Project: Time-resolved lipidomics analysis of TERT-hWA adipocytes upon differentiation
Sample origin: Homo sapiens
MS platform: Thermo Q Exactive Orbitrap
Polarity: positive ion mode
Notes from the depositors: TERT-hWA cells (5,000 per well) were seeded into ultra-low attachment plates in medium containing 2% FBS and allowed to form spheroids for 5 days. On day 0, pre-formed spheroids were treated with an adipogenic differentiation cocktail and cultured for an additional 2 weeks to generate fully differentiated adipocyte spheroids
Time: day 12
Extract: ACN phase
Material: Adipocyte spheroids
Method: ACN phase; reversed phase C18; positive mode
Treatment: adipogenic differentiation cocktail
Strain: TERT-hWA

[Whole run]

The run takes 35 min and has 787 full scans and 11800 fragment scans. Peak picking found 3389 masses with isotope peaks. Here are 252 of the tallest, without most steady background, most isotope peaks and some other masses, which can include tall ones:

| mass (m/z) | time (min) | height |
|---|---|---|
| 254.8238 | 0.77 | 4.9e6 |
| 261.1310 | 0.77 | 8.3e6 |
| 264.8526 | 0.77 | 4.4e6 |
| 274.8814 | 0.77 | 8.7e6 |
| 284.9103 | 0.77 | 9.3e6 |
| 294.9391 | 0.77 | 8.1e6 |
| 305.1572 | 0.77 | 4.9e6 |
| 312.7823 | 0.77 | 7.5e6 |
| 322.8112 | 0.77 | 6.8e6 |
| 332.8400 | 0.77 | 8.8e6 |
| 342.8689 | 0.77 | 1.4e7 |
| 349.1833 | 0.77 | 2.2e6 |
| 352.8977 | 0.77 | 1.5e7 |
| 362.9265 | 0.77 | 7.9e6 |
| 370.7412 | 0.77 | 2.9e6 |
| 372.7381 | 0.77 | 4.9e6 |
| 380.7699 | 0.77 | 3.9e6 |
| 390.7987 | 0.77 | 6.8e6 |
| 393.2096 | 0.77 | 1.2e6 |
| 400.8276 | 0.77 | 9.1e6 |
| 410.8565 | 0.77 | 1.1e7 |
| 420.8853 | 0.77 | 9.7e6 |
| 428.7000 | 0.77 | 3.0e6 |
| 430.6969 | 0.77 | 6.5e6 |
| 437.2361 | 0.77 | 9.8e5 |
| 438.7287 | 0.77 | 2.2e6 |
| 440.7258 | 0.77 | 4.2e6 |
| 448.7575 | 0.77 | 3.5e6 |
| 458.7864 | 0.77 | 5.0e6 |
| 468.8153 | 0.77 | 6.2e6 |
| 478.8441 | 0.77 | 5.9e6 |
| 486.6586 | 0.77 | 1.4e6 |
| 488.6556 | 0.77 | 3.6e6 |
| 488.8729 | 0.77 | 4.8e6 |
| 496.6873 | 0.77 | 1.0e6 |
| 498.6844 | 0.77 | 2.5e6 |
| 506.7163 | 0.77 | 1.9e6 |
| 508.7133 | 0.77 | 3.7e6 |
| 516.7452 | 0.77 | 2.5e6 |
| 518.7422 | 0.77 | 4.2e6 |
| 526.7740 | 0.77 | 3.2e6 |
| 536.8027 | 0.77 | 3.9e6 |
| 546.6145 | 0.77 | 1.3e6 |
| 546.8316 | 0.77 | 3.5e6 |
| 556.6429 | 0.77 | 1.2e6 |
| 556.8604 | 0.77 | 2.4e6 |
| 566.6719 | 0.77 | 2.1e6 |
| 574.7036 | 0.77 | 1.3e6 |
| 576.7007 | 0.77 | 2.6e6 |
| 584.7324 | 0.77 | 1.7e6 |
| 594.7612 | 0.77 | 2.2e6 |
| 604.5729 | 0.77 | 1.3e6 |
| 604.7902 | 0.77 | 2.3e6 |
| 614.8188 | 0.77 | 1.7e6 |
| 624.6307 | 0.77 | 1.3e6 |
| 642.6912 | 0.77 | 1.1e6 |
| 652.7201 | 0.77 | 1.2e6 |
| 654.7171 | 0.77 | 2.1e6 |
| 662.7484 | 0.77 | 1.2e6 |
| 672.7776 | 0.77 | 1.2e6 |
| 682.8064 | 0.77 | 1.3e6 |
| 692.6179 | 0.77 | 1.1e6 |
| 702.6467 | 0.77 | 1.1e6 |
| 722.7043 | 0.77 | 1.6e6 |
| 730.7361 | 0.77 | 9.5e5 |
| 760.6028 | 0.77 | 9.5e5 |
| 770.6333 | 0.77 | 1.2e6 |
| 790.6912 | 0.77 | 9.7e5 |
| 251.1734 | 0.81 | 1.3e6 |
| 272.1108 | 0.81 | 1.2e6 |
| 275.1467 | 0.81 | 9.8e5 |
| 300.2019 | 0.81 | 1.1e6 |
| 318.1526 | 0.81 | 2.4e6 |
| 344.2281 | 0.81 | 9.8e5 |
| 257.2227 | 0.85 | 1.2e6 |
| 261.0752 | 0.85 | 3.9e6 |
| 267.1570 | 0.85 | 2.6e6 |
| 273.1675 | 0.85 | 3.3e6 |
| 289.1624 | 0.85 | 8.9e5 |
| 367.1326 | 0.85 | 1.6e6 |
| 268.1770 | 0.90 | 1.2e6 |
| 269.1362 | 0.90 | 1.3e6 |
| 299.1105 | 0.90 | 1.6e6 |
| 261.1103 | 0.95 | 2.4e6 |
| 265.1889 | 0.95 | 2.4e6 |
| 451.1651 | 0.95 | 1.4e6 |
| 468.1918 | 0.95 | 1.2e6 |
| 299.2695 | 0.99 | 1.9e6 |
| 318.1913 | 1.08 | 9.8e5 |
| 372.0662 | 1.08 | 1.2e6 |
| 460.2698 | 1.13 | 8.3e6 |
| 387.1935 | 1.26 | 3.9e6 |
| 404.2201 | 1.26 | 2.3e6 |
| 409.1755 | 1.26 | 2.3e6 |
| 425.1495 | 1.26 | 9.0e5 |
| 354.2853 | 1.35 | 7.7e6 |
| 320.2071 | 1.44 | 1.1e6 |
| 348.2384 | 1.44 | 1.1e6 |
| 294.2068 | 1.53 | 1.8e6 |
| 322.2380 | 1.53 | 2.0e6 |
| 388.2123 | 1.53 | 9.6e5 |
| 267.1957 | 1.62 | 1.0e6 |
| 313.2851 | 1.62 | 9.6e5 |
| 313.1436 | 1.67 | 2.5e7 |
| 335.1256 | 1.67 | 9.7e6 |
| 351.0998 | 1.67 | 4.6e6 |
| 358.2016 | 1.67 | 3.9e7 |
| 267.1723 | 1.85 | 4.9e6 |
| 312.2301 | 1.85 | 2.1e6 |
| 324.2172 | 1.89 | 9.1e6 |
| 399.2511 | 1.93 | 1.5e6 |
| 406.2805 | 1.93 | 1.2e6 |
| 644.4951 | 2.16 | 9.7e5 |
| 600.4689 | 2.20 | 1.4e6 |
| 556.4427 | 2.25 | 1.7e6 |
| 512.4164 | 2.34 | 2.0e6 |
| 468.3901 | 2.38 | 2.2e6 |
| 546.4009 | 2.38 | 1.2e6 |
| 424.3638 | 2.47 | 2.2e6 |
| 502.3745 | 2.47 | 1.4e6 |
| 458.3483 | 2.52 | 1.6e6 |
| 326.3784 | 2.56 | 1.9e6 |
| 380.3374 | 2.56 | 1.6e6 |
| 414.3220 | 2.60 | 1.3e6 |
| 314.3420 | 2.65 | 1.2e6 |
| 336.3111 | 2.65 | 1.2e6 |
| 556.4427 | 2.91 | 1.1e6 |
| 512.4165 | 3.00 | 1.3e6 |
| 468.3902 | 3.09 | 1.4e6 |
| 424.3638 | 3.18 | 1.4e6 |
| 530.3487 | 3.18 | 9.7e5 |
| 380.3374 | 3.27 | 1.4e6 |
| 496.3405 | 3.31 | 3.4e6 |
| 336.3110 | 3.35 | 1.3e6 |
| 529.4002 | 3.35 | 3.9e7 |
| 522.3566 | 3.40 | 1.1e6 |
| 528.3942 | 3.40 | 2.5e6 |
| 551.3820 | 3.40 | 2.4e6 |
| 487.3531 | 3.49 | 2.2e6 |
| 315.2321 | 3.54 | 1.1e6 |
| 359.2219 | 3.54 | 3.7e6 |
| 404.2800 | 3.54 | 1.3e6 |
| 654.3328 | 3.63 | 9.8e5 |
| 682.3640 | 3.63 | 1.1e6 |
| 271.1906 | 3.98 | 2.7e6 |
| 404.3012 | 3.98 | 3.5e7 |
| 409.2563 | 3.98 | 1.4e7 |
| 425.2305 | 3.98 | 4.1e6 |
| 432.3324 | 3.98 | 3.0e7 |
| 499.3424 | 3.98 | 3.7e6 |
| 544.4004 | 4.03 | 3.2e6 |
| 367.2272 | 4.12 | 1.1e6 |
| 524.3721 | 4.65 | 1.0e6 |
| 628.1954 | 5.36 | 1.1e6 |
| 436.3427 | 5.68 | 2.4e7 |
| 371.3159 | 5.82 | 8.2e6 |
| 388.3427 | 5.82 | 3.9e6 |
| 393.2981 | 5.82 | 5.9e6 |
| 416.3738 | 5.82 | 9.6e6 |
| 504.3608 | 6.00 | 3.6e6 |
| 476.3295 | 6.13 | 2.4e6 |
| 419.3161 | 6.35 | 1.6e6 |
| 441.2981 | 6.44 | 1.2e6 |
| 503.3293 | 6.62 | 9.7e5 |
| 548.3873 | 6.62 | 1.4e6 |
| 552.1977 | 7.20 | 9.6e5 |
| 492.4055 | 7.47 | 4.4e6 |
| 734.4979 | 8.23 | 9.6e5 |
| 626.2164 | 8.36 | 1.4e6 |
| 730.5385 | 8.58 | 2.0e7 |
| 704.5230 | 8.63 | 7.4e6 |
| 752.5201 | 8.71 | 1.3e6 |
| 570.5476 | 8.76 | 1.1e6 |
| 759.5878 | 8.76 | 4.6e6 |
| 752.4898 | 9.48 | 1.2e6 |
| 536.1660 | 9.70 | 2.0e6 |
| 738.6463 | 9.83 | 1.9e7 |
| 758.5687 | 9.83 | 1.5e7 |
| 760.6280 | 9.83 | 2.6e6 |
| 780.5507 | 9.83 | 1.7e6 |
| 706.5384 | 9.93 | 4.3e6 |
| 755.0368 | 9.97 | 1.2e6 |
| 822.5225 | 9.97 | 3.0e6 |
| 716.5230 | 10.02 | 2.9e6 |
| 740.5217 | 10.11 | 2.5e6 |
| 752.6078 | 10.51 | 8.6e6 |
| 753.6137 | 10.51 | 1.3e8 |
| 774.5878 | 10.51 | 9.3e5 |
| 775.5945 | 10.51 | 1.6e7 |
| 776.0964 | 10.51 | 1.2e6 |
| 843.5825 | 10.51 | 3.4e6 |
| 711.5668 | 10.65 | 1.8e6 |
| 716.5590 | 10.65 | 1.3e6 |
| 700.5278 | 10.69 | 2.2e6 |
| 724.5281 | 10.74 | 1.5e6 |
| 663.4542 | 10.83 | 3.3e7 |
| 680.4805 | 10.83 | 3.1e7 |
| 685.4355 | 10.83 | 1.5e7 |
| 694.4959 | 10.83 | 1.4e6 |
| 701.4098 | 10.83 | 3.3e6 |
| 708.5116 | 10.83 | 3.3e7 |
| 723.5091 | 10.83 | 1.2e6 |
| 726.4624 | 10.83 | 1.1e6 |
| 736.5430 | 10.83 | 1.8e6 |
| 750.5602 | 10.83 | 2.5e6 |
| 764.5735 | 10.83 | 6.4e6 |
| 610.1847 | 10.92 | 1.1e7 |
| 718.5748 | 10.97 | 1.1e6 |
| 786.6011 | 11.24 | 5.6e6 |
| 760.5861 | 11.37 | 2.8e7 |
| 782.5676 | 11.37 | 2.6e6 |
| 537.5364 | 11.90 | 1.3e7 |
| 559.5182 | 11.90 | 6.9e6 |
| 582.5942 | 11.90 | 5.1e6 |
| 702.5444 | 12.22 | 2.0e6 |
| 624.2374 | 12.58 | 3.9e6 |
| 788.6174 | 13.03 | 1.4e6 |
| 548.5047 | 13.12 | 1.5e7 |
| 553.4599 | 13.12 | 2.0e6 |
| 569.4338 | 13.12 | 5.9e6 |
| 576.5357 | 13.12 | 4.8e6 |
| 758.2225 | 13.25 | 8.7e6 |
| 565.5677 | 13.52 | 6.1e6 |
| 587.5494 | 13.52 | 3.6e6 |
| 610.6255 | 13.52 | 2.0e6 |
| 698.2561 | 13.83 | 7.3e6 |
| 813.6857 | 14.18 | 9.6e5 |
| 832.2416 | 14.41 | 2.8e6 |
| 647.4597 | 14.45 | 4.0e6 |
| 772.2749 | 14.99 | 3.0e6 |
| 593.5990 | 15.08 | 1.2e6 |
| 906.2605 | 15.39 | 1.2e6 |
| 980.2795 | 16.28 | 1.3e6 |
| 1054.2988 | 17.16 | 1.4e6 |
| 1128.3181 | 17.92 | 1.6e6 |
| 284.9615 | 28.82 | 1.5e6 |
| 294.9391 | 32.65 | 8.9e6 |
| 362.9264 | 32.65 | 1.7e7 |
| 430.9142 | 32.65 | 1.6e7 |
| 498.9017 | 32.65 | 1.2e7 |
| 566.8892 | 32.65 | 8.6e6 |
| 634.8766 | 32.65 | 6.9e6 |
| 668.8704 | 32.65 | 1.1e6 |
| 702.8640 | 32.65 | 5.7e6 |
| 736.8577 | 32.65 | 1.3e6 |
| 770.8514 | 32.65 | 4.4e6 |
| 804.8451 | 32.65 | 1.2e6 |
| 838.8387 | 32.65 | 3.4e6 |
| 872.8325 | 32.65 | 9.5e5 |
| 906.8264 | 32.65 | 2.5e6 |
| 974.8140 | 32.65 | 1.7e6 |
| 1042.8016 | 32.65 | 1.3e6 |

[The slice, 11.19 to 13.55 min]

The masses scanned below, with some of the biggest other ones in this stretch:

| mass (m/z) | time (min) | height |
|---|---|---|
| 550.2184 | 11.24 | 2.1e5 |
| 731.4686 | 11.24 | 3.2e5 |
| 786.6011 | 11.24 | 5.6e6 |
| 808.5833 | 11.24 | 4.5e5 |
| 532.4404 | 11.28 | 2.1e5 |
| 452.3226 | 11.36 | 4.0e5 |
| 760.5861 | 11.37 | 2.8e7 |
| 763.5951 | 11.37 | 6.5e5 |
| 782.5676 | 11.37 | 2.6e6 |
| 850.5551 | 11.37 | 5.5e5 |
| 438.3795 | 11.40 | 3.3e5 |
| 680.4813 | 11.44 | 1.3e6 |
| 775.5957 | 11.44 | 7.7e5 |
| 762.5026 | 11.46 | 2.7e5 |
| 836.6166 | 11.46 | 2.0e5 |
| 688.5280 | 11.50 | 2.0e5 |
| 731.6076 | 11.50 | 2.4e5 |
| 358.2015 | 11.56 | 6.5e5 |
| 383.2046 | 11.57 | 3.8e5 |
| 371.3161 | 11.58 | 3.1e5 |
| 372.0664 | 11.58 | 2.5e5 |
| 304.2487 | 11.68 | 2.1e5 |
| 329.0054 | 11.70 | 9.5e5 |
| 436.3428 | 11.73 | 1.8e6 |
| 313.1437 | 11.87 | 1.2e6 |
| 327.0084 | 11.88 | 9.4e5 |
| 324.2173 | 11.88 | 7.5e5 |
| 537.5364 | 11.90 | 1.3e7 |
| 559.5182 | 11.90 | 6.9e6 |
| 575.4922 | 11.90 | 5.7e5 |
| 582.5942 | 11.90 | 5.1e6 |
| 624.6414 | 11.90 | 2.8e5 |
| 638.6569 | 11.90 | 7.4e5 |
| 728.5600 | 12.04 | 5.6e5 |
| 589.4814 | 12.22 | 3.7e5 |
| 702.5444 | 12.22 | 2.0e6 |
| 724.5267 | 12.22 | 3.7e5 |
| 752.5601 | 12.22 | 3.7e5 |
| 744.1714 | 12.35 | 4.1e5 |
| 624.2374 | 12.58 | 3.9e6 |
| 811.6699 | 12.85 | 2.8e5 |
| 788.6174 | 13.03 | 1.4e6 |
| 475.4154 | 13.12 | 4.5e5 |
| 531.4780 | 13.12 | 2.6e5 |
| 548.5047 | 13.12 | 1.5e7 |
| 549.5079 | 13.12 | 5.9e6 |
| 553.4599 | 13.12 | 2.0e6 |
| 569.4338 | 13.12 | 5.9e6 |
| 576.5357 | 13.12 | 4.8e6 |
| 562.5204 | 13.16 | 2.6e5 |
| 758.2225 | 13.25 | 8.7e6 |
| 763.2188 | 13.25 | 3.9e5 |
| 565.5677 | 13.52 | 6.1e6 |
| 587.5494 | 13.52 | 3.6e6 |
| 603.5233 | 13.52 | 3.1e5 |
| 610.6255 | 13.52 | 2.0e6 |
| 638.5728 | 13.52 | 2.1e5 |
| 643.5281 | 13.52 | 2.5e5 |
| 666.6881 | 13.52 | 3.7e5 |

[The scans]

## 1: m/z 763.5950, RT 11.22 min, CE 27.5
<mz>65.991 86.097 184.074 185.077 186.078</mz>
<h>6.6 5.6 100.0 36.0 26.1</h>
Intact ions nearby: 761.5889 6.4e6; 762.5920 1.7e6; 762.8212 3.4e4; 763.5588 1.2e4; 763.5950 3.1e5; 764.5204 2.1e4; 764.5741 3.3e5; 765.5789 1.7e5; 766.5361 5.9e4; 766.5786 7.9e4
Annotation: Tentative composition C41H84N2O8P+.
Peaks:
  86.097 = C5H12N+
  184.074 = C5H15NO4P+

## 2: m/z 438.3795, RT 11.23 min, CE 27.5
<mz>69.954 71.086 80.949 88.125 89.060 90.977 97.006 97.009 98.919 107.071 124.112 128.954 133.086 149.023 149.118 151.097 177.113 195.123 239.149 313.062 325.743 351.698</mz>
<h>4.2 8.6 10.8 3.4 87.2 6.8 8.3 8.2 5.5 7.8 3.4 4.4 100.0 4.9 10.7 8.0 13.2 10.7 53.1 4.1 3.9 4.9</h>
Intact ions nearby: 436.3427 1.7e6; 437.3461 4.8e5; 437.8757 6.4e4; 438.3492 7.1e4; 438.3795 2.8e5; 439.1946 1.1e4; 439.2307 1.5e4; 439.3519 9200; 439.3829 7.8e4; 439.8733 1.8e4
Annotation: Ion C23H52NO6+, likely [M+NH4]+ of C23H48O6; structure open. Class: Organooxygen compounds.
Peaks:
  71.086 = C5H11+
  107.071 = C4H11O3+
  149.118 = C7H17O3+
  151.097 = C6H15O4+
  195.123 = C8H19O5+
  239.149 = C10H23O6+
Candidates for C23H48O6 [M+NH4]+, with the chance of each:
  13% 2-[2-[2-[2-(2-tridecoxyethoxy)ethoxy]ethoxy]ethoxy]ethanol, CCCCCCCCCCCCCOCCOCCOCCOCCOCCO
  8% CCCCCCCCCCCC(C)OCCOCCOCCOCCOCCO (in silico)
  3% CCCCCCCC(CCCCC)OCCOCCOCCOCCOCCO
  76% none of these

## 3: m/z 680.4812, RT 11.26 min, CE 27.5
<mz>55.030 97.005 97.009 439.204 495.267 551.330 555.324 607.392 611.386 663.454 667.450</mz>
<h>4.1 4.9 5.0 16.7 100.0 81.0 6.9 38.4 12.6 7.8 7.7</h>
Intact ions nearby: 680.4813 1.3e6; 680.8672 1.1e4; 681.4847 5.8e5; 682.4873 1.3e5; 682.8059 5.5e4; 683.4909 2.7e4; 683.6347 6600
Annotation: Tentatively Tris(2,4-di-tert-butylphenyl)phosphate, CC(C)(C)c1ccc(OP(=O)(Oc2ccc(C(C)(C)C)cc2C(C)(C)C)Oc2ccc(C(C)(C)C)cc2C(C)(C)C)c(C(C)(C)C)c1 (C42H63O4P, [M+NH4]+). Class: Organic phosphoric acids and derivatives.
Peaks:
  97.005 = CH6O3P+
  439.204 = C26H32O4P+
  495.267 = C30H40O4P+
  551.330 = C34H48O4P+
  607.392 = C38H56O4P+
  663.454 = C42H64O4P+
Candidates for C42H63O4P [M+NH4]+, with the chance of each:
  64% Tris(2,4-di-tert-butylphenyl)phosphate, CC(C)(C)c1ccc(OP(=O)(Oc2ccc(C(C)(C)C)cc2C(C)(C)C)Oc2ccc(C(C)(C)C)cc2C(C)(C)C)c(C(C)(C)C)c1
  36% none of these

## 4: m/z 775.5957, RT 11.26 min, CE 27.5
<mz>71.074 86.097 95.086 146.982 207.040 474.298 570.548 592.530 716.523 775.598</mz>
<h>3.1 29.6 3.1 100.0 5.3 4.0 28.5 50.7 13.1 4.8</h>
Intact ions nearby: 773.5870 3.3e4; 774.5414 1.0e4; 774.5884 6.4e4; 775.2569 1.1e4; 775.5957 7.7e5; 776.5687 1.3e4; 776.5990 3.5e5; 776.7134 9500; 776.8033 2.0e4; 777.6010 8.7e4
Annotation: Precursor loses C3H9N to 716.523. By mass alone: 86.097 C5H12N+. Formula: undetermined. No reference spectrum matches.

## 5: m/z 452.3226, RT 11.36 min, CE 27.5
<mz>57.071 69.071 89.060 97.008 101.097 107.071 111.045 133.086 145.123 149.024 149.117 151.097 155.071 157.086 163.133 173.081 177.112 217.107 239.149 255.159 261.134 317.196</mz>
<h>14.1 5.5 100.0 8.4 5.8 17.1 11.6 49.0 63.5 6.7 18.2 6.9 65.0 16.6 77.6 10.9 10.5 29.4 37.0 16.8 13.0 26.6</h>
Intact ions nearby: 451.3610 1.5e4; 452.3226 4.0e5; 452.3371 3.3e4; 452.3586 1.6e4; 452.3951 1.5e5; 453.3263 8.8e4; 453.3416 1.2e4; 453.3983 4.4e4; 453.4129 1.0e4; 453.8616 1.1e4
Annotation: Likely Bis[2-(2-butoxyethoxy)ethyl] hexandioate, CCCCOCCOCCOC(=O)CCCCC(=O)OCCOCCOCCCC (C22H42O8, [M+NH4]+).
Peaks:
  57.071 = C4H9+ (piece *CCCC)
  69.071 = C5H9+
  89.060 = C4H9O2+
  101.097 = C6H13O+ (piece *CCOCCCC)
  107.071 = C4H11O3+
  111.045 = C6H7O2+
  133.086 = C6H13O3+
  145.123 = C8H17O2+ (piece *CCOCCOCCCC)
  149.024 = C8H5O3+
  149.117 = C7H17O3+
  151.097 = C6H15O4+
  155.071 = C8H11O3+
  157.086 = C8H13O3+
  163.133 = C8H19O3+ (piece *OCCOCCOCCCC)
  173.081 = C8H13O4+
  177.112 = C8H17O4+
  217.107 = C10H17O5+
  239.149 = C10H23O6+
Candidates for C22H42O8 [M+NH4]+, with the chance of each:
  72% Bis[2-(2-butoxyethoxy)ethyl] hexandioate, CCCCOCCOCCOC(=O)CCCCC(=O)OCCOCCOCCCC
  28% none of these

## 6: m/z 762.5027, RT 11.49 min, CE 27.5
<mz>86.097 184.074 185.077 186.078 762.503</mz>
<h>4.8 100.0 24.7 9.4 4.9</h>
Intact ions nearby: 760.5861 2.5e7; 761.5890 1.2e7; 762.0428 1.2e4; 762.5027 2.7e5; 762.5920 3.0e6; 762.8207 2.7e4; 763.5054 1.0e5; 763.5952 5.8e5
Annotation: Tentative composition C41H74NNaO8P+. Class: Glycerophospholipids. The spectrum may be mixed.
Peaks:
  86.097 = C5H12N+
  762.503 = C41H74NNaO8P+ precursor

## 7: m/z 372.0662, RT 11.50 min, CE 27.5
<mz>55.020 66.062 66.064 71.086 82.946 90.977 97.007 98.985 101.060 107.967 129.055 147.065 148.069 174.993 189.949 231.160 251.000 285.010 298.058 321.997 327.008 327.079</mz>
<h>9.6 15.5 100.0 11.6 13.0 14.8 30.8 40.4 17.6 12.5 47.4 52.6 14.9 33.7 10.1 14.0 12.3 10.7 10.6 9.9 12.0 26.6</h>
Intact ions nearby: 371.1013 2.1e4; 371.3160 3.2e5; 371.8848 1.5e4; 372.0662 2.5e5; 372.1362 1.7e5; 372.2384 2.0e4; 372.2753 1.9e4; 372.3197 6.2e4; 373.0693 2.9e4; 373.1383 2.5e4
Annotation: By mass alone: 147.065 C6H11O4+, 129.055 C6H9O3+, 101.060 C5H9O2+. Formula: undetermined. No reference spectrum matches. The spectrum may be mixed.

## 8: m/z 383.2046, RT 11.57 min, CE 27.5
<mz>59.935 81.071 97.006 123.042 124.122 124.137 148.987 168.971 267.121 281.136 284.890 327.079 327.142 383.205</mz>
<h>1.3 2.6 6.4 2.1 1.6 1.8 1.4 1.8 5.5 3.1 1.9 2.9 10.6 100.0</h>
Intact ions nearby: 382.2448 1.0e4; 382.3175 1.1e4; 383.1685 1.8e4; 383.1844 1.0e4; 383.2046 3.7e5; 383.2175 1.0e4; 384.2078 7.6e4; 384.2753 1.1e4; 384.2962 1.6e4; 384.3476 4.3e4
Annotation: Likely Tributyl citrate, CCCCOC(=O)CC(O)(CC(=O)OCCCC)C(=O)OCCCC (C18H32O7, [M+Na]+). Class: Carboxylic acids and derivatives. A better scan would help confirm this.
Peaks:
  81.071 = C6H9+
  123.042 = C5H8NaO2+
  267.121 = C12H20NaO5+
  281.136 = C13H22NaO5+
  327.142 = C14H24NaO7+
  383.205 = C18H32NaO7+ precursor
Candidates for C18H32O7 [M+Na]+, with the chance of each:
  81% Tributyl citrate, CCCCOC(=O)CC(O)(CC(=O)OCCCC)C(=O)OCCCC
  4% tris(2-methylpropyl) 2-hydroxypropane-1,2,3-tricarboxylate, CC(C)COC(=O)CC(O)(CC(=O)OCC(C)C)C(=O)OCC(C)C
  15% none of these

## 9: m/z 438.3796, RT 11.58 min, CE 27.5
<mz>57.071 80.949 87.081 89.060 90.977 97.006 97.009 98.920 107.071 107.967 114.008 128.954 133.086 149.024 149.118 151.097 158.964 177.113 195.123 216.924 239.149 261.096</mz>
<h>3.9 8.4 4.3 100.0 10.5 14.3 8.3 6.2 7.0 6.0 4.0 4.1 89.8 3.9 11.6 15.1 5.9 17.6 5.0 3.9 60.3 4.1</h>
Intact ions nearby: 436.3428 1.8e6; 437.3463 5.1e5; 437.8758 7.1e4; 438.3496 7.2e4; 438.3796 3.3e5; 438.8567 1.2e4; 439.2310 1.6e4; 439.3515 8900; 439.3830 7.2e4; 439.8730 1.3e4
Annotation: Ion C23H52NO6+, likely [M+NH4]+ of C23H48O6; structure open. Class: Organooxygen compounds.
Peaks:
  87.081 = C5H11O+
  107.071 = C4H11O3+
  149.118 = C7H17O3+
  151.097 = C6H15O4+
  195.123 = C8H19O5+
  239.149 = C10H23O6+
Candidates for C23H48O6 [M+NH4]+, with the chance of each:
  13% 2-[2-[2-[2-(2-tridecoxyethoxy)ethoxy]ethoxy]ethoxy]ethanol, CCCCCCCCCCCCCOCCOCCOCCOCCOCCO
  8% CCCCCCCCCCCC(C)OCCOCCOCCOCCOCCO (in silico)
  3% CCCCCCCC(CCCCC)OCCOCCOCCOCCOCCO
  76% none of these

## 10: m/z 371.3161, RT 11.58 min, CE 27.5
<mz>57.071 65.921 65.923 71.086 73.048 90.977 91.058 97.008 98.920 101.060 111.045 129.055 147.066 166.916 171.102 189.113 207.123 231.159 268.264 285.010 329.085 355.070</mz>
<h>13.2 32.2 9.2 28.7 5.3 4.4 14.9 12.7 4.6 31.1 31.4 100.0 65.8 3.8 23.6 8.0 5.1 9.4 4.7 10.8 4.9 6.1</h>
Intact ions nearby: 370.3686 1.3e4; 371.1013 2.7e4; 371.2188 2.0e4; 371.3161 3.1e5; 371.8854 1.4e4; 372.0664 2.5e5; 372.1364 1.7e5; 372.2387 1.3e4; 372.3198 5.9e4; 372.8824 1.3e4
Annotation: Tentatively Di(2-ethylhexyl) adipate, CCCCC(CC)COC(=O)CCCCC(=O)OCC(CC)CCCC (C22H42O4, [M+H]+). Class: Fatty Acyls.
Peaks:
  57.071 = C4H9+
  71.086 = C5H11+
  101.060 = C5H9O2+
  111.045 = C6H7O2+
  129.055 = C6H9O3+
  147.066 = C6H11O4+
  171.102 = C9H15O3+
  189.113 = C9H17O4+
  231.159 = C12H23O4+
Candidates for C22H42O4 [M+H]+, with the chance of each:
  65% Di(2-ethylhexyl) adipate, CCCCC(CC)COC(=O)CCCCC(=O)OCC(CC)CCCC
  8% Dioctyl adipate, CCCCCCCCOC(=O)CCCCC(=O)OCCCCCCCC
  27% none of these

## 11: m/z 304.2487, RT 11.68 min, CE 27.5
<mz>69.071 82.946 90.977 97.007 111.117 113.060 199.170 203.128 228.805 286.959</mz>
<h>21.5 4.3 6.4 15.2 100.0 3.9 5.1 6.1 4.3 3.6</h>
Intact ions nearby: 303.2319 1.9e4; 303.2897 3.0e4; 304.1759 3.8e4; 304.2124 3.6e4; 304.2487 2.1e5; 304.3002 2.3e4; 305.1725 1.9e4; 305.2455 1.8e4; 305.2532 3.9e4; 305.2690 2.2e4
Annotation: Likely 2,2,4-Trimethyl-1,3-pentadienol diisobutyrate, CC(C)C(=O)OCC(C)(C)C(OC(=O)C(C)C)C(C)C (C16H30O4, [M+NH4]+). Class: Carboxylic acids and derivatives.
Peaks:
  69.071 = C5H9+
  111.117 = C8H15+
  199.170 = C12H23O2+
  203.128 = C10H19O4+
Candidates for C16H30O4 [M+NH4]+, with the chance of each:
  86% 2,2,4-Trimethyl-1,3-pentadienol diisobutyrate, CC(C)C(=O)OCC(C)(C)C(OC(=O)C(C)C)C(C)C
  4% (3-butanoyloxy-2,2,4-trimethylpentyl) butanoate, CCCC(=O)OCC(C)(C)C(OC(=O)CCC)C(C)C
  10% none of these

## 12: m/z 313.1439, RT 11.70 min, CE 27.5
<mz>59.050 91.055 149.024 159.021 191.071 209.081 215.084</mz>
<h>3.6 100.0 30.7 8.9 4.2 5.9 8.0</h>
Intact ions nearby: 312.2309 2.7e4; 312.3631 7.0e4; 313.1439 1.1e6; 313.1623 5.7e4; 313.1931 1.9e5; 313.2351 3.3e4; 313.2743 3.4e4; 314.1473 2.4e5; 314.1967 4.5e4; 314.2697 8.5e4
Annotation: Likely Benzyl butyl phthalate, CCCCOC(=O)c1ccccc1C(=O)OCc1ccccc1 or a close isomer (C19H20O4, [M+H]+). Class: Benzene and substituted derivatives.
Peaks:
  91.055 = C7H7+
  149.024 = C8H5O3+
  191.071 = C11H11O3+
  209.081 = C11H13O4+

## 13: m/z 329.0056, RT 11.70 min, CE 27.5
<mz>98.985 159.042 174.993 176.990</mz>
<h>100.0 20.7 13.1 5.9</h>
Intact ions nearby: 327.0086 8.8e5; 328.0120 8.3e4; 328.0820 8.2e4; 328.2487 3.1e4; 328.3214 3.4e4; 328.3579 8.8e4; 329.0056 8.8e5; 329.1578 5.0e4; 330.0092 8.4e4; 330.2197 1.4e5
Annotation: Tentative composition C9H19Cl3O4P+. What was isolated is the M+2 isotope of that ion.

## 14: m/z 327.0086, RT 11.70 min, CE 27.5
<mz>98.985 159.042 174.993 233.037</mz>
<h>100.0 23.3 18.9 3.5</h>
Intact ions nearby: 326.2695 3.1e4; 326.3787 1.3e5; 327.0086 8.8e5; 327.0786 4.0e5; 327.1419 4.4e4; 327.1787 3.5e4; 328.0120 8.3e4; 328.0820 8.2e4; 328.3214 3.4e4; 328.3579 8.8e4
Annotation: Tentative composition C9H19Cl3O4P+.

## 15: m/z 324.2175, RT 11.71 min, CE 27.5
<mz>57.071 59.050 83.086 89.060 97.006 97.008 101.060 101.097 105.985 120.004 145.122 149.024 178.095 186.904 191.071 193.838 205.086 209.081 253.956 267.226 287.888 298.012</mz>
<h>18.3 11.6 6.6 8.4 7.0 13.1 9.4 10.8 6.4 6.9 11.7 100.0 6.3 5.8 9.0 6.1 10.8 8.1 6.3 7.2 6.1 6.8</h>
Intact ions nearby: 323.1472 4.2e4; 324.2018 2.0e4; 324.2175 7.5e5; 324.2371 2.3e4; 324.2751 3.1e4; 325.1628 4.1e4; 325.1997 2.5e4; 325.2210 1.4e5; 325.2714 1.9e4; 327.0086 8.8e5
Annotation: Ion C18H30NO4+, likely [M+NH4]+ of C18H26O4; structure open. Class: Benzene and substituted derivatives.
Peaks:
  57.071 = C4H9+
  59.050 = C3H7O+
  83.086 = C6H11+
  101.060 = C5H9O2+
  101.097 = C6H13O+
  145.122 = C8H17O2+
  149.024 = C8H5O3+
  209.081 = C11H13O4+
Candidates for C18H26O4 [M+NH4]+, with the chance of each:
  11% 2-O-heptyl 1-O-propyl benzene-1,2-dicarboxylate, CCCCCCCOC(=O)c1ccccc1C(=O)OCCC
  6% 2-O-heptan-2-yl 1-O-propyl benzene-1,2-dicarboxylate, CCCCCC(C)OC(=O)c1ccccc1C(=O)OCCC
  4% CCCOC(=O)c1ccccc1C(=O)OC(C(C)C)C(C)C
  4% 2-O-heptan-3-yl 1-O-propyl benzene-1,2-dicarboxylate, CCCCC(CC)OC(=O)c1ccccc1C(=O)OCCC
  3% CCCOC(=O)c1ccccc1C(=O)OC(C)CCC(C)C
  72% none of these

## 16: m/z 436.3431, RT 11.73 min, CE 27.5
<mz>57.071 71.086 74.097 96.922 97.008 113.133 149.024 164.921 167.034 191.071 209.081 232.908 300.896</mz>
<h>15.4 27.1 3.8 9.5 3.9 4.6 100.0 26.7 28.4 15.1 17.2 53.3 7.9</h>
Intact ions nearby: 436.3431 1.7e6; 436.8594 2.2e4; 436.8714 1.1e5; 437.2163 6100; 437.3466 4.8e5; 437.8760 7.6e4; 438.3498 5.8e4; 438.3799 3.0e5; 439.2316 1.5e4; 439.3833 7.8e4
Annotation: [M+NH4]+ of C26H42O4; a weak lead is Diisononyl phthalate, CC(C)CCCCCCOC(=O)c1ccccc1C(=O)OCCCCCCC(C)C or something close to it. Class: Benzene and substituted derivatives.
Peaks:
  57.071 = C4H9+
  71.086 = C5H11+
  113.133 = C8H17+
  149.024 = C8H5O3+
  167.034 = C8H7O4+
  191.071 = C11H11O3+
  209.081 = C11H13O4+
Candidates for C26H42O4 [M+NH4]+, with the chance of each:
  27% Diisononyl phthalate, CC(C)CCCCCCOC(=O)c1ccccc1C(=O)OCCCCCCC(C)C
  3% 3-O-pentadecyl 1-O-propyl benzene-1,3-dicarboxylate, CCCCCCCCCCCCCCCOC(=O)c1cccc(C(=O)OCCC)c1
  3% Dinonyl phthalate, CCCCCCCCCOC(=O)c1ccccc1C(=O)OCCCCCCCCC
  3% Octyl decyl phthalate, CCCCCCCCCCOC(=O)c1ccccc1C(=O)OCCCCCCCC
  64% none of these

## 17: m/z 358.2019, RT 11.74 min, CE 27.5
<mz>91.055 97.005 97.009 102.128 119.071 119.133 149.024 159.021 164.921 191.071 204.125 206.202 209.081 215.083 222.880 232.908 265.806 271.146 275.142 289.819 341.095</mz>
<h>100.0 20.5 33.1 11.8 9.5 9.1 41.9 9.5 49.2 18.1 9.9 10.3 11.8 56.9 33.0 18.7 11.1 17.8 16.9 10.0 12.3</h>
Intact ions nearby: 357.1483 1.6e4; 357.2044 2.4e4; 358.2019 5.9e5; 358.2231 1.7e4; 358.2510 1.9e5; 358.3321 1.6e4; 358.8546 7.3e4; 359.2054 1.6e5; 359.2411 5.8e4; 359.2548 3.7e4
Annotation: Tentative composition C21H28NO4+. A better scan would help confirm this.

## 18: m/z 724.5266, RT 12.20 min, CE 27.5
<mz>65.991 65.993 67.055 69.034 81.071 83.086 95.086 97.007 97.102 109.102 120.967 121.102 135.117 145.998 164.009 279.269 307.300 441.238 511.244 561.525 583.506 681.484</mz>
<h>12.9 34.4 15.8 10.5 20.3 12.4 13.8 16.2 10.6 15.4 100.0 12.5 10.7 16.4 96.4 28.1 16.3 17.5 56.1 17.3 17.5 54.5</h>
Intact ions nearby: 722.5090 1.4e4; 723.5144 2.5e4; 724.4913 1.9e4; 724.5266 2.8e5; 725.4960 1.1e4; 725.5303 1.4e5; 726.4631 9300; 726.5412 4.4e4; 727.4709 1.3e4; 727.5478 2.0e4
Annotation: The ion is C39H76NNaO7P+. Class: Glycerophospholipids.
Peaks:
  67.055 = C5H7+
  69.034 = C4H5O+
  81.071 = C6H9+
  83.086 = C6H11+
  95.086 = C7H11+
  97.102 = C7H13+
  109.102 = C8H13+
  121.102 = C9H13+
  135.117 = C10H15+
  145.998 = C2H6NNaO3P+
  164.009 = C2H8NNaO4P+
  279.269 = C19H35O+
  307.300 = C21H39O+
  441.238 = C21H39NaO6P+
  561.525 = C37H69O3+
  583.506 = C37H68NaO3+
  681.484 = C37H71NaO7P+

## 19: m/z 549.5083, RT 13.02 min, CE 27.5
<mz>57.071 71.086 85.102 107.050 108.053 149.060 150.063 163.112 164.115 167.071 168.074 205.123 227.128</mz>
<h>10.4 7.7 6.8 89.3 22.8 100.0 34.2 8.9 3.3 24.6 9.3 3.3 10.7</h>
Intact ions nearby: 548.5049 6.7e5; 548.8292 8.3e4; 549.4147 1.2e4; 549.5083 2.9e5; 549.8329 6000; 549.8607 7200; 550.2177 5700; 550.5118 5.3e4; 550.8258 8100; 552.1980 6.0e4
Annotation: Likely Irganox 1076, CCCCCCCCCCCCCCCCCCOC(=O)CCc1cc(C(C)(C)C)c(O)c(C(C)(C)C)c1 or a close isomer (C35H62O3, [M+NH4]+). Class: Fatty Acyls. What was isolated is the M+1 isotope of that ion.

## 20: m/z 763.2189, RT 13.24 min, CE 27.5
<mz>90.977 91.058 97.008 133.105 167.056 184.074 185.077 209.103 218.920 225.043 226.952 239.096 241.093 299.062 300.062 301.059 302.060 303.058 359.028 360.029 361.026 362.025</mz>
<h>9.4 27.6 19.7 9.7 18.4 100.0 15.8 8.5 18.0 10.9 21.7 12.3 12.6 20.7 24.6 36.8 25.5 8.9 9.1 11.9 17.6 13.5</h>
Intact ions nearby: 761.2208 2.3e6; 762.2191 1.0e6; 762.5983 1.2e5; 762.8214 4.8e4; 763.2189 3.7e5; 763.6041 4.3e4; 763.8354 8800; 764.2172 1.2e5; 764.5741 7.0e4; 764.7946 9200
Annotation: Formula: undetermined. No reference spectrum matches.

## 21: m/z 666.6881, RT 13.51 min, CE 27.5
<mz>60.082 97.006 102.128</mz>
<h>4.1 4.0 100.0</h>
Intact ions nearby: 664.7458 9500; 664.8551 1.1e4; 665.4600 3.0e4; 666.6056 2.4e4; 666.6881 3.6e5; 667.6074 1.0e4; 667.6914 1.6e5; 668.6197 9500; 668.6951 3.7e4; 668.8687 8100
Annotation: Tentative formulas, best first: C42H88N3O2+, score 0.50. Under C42H88N3O2+: assigned ions: 102.128 C6H16N+, 60.082 C3H10N+. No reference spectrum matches.

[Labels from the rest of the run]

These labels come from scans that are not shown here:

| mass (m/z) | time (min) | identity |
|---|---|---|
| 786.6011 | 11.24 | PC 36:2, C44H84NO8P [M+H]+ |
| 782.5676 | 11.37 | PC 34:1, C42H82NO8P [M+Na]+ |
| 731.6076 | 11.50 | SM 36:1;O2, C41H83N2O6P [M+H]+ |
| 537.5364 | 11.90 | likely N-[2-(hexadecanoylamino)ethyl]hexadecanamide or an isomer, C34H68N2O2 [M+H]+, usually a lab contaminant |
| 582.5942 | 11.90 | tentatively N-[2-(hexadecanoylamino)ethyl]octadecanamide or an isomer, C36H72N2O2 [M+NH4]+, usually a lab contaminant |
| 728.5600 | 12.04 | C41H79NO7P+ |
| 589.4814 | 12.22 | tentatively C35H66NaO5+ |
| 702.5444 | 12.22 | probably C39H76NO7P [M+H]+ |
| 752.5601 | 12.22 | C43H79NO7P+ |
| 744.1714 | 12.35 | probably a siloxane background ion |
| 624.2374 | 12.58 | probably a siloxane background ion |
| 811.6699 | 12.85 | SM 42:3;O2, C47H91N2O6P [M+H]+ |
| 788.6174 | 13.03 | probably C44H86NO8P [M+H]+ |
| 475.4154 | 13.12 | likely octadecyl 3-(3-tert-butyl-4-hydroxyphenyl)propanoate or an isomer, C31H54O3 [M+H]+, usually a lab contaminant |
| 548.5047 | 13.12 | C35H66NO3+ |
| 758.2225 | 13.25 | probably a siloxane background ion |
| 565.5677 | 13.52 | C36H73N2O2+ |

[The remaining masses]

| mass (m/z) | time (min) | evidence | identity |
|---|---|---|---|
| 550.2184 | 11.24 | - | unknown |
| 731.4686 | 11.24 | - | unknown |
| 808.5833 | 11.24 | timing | probably [M+Na]+ of the molecule that gives 786.6011 (PC 36:2) |
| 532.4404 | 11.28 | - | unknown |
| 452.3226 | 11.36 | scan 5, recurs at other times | likely Bis[2-(2-butoxyethoxy)ethyl] hexandioate, C22H42O8 [M+NH4]+, usually a lab contaminant (perhaps background, or a peak's tail) |
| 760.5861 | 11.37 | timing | probably [M+H]+ of the molecule that gives 782.5676 (PC 34:1) |
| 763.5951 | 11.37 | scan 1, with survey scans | probably an isotope peak of 760.5861, and not the ion that its scan alone suggests |
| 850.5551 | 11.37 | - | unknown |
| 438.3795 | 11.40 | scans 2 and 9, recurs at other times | probably C23H48O6 [M+NH4]+ (perhaps background, or a peak's tail) |
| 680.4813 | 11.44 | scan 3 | tentatively Tris(2,4-di-tert-butylphenyl)phosphate, C42H63O4P [M+NH4]+, usually a lab contaminant |
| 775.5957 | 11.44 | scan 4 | unknown |
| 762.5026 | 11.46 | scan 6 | tentatively C41H74NNaO8P+ (the spectrum may be mixed) |
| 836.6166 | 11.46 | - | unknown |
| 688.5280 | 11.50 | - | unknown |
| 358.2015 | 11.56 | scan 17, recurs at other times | tentatively C21H28NO4+ (perhaps background, or a peak's tail) |
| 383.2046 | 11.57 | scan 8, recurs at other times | likely Tributyl citrate, C18H32O7 [M+Na]+, usually a lab contaminant (perhaps background, or a peak's tail) |
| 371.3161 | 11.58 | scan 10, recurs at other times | tentatively Di(2-ethylhexyl) adipate, C22H42O4 [M+H]+, usually a lab contaminant (perhaps background, or a peak's tail) |
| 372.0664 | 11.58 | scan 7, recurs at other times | unknown (perhaps background, or a peak's tail) |
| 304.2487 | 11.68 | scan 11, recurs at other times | likely 2,2,4-Trimethyl-1,3-pentadienol diisobutyrate, C16H30O4 [M+NH4]+, usually a lab contaminant (perhaps background, or a peak's tail) |
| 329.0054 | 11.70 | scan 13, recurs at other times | perhaps an isotope peak of C9H19Cl3O4P+ (perhaps background, or a peak's tail) |
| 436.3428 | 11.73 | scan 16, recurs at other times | tentatively Diisononyl phthalate or an isomer, C26H42O4 [M+NH4]+, usually a lab contaminant (perhaps background, or a peak's tail) |
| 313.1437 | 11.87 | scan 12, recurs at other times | likely Benzyl butyl phthalate or an isomer, C19H20O4 [M+H]+, usually a lab contaminant (perhaps background, or a peak's tail) |
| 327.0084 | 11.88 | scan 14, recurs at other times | tentatively C9H19Cl3O4P+ (perhaps background, or a peak's tail) |
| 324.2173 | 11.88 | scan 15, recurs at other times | probably C18H26O4 [M+NH4]+ (perhaps background, or a peak's tail) |
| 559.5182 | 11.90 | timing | probably [M+Na]+ of the molecule that gives 537.5364 (likely N-[2-(hexadecanoylamino)ethyl]hexadecanamide or an isomer), usually a lab contaminant |
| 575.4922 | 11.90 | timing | probably [M+K]+ of the molecule that gives 537.5364 (likely N-[2-(hexadecanoylamino)ethyl]hexadecanamide or an isomer), usually a lab contaminant |
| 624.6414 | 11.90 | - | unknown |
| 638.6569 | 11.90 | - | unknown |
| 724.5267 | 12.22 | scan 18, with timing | probably [M+Na]+ of the molecule that gives 702.5444 (C39H76NO7P) |
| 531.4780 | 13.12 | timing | probably [M+H]+ of the molecule that gives 548.5047 (C35H62O3) |
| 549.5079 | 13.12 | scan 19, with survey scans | probably an isotope peak of 548.5047 |
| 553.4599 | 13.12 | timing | probably [M+Na]+ of the molecule that gives 548.5047 (C35H62O3) |
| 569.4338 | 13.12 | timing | probably [M+K]+ of the molecule that gives 548.5047 (C35H62O3) |
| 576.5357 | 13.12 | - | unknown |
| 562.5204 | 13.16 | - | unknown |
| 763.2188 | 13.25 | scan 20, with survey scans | probably an isotope peak of 762.2192 |
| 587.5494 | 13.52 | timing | probably [M+Na]+ of the molecule that gives 565.5677 (C36H72N2O2) |
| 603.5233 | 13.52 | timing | probably [M+K]+ of the molecule that gives 565.5677 (C36H72N2O2) |
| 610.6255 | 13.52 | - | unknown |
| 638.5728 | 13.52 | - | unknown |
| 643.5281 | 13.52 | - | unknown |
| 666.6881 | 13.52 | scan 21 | unknown |

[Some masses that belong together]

- At 11.24 min, 2 masses probably come from one molecule, PC 36:2 (C44H84NO8P): 786.6011 [M+H]+ and 808.5833 [M+Na]+.
- At 11.37 min, 2 masses probably come from one molecule, PC 34:1 (C42H82NO8P): 782.5676 [M+Na]+ and 760.5861 [M+H]+.
- At 11.90 min, 3 masses probably come from one molecule, likely N-[2-(hexadecanoylamino)ethyl]hexadecanamide or an isomer (C34H68N2O2), usually a lab contaminant: 537.5364 [M+H]+, 559.5182 [M+Na]+ and 575.4922 [M+K]+.
- At 12.22 min, 2 masses probably come from one molecule, C39H76NO7P: 702.5444 [M+H]+ and 724.5267 [M+Na]+.
- At 13.12 min, 4 masses probably come from one molecule, C35H62O3: 548.5047 [M+NH4]+, 531.4780 [M+H]+, 553.4599 [M+Na]+ and 569.4338 [M+K]+.
- At 13.52 min, 3 masses probably come from one molecule, C36H72N2O2: 565.5677 [M+H]+, 587.5494 [M+Na]+ and 603.5233 [M+K]+.